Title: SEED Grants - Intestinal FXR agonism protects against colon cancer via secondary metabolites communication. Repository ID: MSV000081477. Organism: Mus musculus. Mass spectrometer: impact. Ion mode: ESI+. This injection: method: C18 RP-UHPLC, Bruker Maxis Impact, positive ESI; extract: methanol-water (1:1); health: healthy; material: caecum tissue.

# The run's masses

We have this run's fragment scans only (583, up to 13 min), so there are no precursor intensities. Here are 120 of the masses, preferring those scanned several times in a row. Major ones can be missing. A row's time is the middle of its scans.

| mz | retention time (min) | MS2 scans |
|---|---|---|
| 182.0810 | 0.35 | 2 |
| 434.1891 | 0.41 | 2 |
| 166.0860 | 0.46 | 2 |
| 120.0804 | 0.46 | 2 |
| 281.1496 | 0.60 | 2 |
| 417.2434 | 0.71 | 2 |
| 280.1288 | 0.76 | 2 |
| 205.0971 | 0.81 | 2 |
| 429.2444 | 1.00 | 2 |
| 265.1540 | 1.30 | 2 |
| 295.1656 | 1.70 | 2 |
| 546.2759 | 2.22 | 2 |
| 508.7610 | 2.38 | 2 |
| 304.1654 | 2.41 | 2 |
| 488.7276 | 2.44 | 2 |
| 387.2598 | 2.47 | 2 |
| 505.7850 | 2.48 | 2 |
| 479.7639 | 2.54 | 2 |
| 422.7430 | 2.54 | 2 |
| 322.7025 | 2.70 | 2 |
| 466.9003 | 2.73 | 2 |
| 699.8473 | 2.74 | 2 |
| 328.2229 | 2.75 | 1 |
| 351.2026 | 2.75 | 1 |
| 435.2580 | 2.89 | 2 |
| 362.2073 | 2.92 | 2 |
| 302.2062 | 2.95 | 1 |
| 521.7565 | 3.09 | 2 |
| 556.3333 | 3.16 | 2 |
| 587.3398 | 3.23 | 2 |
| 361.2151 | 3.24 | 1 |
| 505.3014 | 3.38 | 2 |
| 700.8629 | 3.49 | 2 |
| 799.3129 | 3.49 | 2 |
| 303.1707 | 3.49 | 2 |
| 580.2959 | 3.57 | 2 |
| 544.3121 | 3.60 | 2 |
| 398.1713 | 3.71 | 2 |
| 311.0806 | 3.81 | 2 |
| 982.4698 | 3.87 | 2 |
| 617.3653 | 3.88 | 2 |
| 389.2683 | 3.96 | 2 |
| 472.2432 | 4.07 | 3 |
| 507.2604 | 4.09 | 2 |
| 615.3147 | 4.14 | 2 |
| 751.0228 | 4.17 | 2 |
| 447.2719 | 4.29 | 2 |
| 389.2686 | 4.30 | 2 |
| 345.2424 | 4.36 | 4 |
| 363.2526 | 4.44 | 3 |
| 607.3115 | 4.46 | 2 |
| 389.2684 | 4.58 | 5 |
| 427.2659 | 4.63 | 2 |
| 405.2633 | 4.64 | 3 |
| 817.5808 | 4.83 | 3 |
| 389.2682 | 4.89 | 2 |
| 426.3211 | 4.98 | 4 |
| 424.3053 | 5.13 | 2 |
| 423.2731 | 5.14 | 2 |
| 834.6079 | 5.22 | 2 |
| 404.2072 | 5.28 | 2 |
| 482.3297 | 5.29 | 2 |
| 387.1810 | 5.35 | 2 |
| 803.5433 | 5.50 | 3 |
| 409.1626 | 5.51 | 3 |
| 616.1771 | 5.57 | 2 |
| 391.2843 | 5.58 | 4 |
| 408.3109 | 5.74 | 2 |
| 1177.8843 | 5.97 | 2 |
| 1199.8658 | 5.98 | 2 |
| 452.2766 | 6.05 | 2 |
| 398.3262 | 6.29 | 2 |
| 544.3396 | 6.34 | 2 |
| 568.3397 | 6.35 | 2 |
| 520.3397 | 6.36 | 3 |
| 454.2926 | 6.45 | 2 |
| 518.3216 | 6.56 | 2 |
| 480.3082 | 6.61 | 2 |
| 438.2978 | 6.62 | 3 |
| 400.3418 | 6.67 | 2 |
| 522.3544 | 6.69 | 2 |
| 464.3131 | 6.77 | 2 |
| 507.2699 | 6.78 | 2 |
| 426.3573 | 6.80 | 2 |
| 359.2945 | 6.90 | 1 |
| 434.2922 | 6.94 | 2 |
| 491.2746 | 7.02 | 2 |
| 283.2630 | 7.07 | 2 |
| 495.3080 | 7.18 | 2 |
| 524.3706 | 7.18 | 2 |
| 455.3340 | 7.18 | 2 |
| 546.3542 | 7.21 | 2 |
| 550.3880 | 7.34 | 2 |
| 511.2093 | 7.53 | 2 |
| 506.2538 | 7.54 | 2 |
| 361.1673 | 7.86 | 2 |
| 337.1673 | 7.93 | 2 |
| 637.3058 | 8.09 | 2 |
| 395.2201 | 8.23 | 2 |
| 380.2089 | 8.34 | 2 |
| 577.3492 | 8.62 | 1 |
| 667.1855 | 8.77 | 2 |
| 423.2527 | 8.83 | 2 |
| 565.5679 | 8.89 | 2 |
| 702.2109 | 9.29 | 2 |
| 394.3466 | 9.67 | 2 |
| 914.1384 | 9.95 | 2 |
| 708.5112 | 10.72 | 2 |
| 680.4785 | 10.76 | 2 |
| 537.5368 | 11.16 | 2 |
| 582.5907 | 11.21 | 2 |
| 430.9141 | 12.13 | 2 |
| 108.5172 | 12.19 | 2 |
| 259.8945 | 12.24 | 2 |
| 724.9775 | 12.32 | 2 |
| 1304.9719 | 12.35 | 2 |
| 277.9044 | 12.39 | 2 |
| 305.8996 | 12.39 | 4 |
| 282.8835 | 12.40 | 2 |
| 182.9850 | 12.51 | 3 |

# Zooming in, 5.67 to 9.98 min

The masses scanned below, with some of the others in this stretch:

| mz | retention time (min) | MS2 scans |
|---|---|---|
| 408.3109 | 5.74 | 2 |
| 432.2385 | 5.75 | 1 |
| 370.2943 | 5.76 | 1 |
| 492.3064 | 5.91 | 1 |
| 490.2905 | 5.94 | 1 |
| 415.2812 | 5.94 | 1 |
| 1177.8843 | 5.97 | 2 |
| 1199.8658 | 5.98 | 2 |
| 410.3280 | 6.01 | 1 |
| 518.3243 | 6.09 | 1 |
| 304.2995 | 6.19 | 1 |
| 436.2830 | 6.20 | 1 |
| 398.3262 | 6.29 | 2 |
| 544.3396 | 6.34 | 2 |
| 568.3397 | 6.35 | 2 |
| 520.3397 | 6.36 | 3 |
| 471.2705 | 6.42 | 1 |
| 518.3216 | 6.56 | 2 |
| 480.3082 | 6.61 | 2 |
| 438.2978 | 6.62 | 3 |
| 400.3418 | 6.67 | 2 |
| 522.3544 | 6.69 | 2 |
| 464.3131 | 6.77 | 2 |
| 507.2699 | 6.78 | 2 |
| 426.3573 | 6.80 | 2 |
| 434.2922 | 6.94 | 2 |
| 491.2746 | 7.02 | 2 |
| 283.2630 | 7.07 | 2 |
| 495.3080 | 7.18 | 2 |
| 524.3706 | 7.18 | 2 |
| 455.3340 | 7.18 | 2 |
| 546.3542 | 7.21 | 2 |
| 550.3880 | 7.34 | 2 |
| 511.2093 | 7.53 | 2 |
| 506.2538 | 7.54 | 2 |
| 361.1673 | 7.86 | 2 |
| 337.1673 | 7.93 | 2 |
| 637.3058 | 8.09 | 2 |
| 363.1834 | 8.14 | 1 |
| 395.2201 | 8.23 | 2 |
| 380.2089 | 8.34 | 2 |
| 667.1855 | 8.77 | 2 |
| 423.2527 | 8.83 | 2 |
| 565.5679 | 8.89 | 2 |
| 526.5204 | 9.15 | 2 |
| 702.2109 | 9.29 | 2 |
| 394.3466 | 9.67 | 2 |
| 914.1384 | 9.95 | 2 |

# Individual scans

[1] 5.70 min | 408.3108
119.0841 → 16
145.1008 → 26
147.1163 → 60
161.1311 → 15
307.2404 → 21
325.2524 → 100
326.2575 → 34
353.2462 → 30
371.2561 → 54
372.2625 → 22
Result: [M+NH4]+ of C24H38O4; a weak lead is 12-Ketolithocholic acid, CC(CCC(=O)O)C1CCC2C3CCC4CC(O)CCC4(C)C3CC(=O)C12C or something close to it. Class: Steroids and steroid derivatives. This scan alone may not settle the call.
Chance of each structure for C24H38O4 [M+NH4]+: 12-Ketolithocholic acid, CC(CCC(=O)O)C1CCC2C3CCC4CC(O)CCC4(C)C3CC(=O)C12C (0.35) | 3a,7k-chenodeoxy-cholic-acid, CC(CCC(=O)O)C1CCC2C3C(=O)CC4CC(O)CCC4(C)C3CCC12C (0.14) | 7alpha-hydroxy-3-oxo-5beta-cholan-24-oate, CC(CCC(=O)O)C1CCC2C3C(O)CC4CC(=O)CCC4(C)C3CCC12C (0.08) | CC(CCC(=O)O)C1CCC2C3CC(=O)C4CC(O)CCC4(C)C3CCC12C (0.04) | none of these (0.39)
Assigned peaks: 145.1008 C11H13+ | 147.1163 C11H15+ | 307.2404 C23H31+ | 325.2524 C23H33O+

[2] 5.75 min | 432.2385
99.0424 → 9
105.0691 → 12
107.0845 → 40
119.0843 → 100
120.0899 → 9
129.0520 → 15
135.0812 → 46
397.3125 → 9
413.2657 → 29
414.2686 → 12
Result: Ion formula probably C24H34NO6+.

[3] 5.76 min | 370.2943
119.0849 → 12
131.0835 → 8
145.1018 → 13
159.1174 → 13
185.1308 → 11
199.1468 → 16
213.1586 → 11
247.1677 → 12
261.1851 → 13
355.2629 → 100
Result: The ion is C21H40NO4+. This scan alone may not settle the call. Some main peaks are unassigned, so the spectrum may be mixed.

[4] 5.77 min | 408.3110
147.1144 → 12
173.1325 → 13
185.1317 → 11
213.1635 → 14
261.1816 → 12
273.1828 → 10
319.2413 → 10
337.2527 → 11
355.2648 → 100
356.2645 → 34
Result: Ion C24H42NO4+, likely [M+NH4]+ of C24H38O4; structure open.

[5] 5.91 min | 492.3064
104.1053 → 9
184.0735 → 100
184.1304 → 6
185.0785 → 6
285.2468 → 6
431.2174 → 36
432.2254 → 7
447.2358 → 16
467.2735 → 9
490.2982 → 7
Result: Likely the lipid LPC 16:2 (C24H46NO7P, [M+H]+). This scan alone may not settle the call.
Assigned peaks: 184.0735 C5H15NO4P+

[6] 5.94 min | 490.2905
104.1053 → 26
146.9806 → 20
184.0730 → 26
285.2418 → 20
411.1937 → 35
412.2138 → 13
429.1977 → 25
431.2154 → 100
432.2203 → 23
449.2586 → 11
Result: Likely the lipid LPC 14:0 (C22H46NO7P, [M+Na]+).

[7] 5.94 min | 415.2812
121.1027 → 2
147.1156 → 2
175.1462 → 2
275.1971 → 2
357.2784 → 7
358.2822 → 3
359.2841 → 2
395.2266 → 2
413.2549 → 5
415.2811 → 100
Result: The ion is C24H40NaO4+. Possibly formed in the source.

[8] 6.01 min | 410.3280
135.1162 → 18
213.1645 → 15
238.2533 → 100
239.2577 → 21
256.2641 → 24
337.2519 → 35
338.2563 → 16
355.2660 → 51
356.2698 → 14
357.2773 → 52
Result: The ion is C24H44NO4+. This scan alone may not settle the call.

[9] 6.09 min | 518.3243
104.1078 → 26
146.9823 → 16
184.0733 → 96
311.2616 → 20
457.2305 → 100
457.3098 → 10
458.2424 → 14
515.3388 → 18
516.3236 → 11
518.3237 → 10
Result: Ion formula probably C26H49NO7P+.

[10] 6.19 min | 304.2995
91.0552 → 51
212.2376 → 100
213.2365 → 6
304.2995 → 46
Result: Likely Benzododecinium, CCCCCCCCCCCC[N+](C)(C)Cc1ccccc1 or a close isomer (C21H38N, [M]+). This scan alone may not settle the call.
Assigned peaks: 212.2376 C14H30N+ (C7H8 lost) | 304.2995 C21H38N+ precursor

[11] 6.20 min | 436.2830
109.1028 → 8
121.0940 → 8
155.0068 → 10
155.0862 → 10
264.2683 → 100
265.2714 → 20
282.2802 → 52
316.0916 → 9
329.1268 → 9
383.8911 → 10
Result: Ion formula probably C21H43NO6P+. This scan alone may not settle the call.
Assigned peaks: 155.0862 C12H11+ | 264.2683 C18H34N+

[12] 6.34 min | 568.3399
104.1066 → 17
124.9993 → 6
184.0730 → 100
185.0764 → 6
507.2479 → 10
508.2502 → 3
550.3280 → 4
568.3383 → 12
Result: Likely the lipid LPC 22:6 (C30H50NO7P, [M+H]+).
Assigned peaks: 104.1066 C5H14NO+ | 124.9993 C2H6O4P+ | 184.0730 C5H15NO4P+ | 568.3383 C30H51NO7P+ precursor

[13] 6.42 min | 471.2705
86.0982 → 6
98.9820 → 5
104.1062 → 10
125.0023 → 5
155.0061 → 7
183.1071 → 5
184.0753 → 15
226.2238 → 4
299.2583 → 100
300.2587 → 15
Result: Likely the lipid LPG 15:0 (C21H43O9P, [M+H]+).
Assigned peaks: 299.2583 C18H35O3+

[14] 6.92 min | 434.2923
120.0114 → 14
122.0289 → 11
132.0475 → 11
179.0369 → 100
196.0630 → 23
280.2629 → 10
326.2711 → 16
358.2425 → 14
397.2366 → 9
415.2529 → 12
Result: [M+H]+ of C22H43NO5S; a weak lead is CCCCCCCCCCCCCCCC(=O)NC(CSCC(O)CO)C(=O)O or something close to it. This scan alone may not settle the call.
Assigned peaks: 120.0114 C3H6NO2S+ | 132.0475 C5H10NOS+ | 179.0369 C6H11O4S+ | 196.0630 C6H14NO4S+ | 280.2629 C18H34NO+

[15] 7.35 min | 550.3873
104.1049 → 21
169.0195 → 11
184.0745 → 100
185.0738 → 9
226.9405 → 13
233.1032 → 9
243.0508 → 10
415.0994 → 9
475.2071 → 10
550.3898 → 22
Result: Ion C28H57NO7P+, likely [M+H]+ of C28H56NO7P; structure open.

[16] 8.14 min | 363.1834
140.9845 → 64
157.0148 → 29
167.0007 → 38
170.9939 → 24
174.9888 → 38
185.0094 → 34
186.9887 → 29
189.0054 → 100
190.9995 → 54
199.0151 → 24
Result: No formula scored well. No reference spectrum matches.

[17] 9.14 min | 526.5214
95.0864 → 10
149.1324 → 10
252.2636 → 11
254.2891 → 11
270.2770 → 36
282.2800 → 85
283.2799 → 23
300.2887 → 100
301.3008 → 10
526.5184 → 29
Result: Ion formula probably C33H68NO3+. This scan alone may not settle the call.

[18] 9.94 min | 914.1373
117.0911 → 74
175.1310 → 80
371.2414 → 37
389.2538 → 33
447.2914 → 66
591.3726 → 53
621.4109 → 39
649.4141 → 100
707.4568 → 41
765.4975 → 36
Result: Small ions: 117.0911 C6H13O2+. No formula scored well. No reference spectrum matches.

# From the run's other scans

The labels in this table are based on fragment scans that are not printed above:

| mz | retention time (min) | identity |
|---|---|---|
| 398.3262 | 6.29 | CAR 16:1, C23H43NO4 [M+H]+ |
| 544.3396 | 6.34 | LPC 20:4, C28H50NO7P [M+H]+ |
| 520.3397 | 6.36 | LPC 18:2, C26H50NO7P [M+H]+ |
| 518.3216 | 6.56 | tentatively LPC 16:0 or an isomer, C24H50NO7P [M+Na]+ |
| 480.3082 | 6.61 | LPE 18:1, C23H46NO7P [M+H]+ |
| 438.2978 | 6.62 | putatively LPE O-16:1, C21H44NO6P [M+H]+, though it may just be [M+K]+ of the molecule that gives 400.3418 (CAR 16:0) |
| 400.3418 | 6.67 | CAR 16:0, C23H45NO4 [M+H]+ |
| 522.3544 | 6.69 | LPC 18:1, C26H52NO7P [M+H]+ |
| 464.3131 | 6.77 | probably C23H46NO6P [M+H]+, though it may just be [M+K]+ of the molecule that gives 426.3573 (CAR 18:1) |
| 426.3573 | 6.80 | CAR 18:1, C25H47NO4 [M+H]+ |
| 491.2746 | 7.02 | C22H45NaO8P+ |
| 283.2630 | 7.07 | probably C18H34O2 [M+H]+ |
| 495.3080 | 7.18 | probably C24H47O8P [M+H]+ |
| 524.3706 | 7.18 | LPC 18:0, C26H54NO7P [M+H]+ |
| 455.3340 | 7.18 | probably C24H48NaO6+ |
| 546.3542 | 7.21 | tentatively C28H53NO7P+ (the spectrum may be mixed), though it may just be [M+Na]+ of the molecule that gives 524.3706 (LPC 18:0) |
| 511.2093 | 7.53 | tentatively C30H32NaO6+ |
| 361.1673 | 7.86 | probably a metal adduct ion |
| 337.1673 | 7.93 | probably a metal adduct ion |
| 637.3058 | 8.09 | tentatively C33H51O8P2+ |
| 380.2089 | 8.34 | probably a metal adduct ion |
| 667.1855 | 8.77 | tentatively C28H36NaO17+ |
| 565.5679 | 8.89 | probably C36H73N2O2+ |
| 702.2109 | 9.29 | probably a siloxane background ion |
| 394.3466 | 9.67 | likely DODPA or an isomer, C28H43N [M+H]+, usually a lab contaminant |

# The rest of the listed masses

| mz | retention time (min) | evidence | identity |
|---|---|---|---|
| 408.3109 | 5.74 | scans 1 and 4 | tentatively 12-Ketolithocholic acid or an isomer, C24H38O4 [M+NH4]+ |
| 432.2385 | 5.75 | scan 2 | tentatively C24H34NO6+ |
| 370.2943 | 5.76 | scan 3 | probably C21H40NO4+ (the spectrum may be mixed) |
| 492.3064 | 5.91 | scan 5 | likely LPC 16:2, C24H46NO7P [M+H]+ |
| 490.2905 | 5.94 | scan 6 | likely LPC 14:0, C22H46NO7P [M+Na]+ |
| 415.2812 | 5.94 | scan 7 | probably C24H40NaO4+ |
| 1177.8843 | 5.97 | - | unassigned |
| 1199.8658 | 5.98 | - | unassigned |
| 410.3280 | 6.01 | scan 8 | probably C24H44NO4+ |
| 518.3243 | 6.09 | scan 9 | tentatively C26H49NO7P+ |
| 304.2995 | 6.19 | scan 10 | likely Benzododecinium or an isomer, C21H38N [M]+, usually a lab contaminant |
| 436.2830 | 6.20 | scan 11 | tentatively C21H43NO6P+ |
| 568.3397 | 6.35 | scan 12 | likely LPC 22:6, C30H50NO7P [M+H]+ |
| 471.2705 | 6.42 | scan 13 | likely LPG 15:0, C21H43O9P [M+H]+ |
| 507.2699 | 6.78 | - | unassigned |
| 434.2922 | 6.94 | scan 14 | tentatively CCCCCCCCCCCCCCCC(=O)NC(CSCC(O)CO)C(=O)O or an isomer, C22H43NO5S [M+H]+ |
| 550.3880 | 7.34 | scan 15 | probably C28H56NO7P [M+H]+ |
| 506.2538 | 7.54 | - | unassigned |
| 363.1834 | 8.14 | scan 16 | unassigned |
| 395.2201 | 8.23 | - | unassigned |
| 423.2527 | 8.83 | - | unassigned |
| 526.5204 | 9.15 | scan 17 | tentatively C33H68NO3+ |
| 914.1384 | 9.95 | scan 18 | unassigned |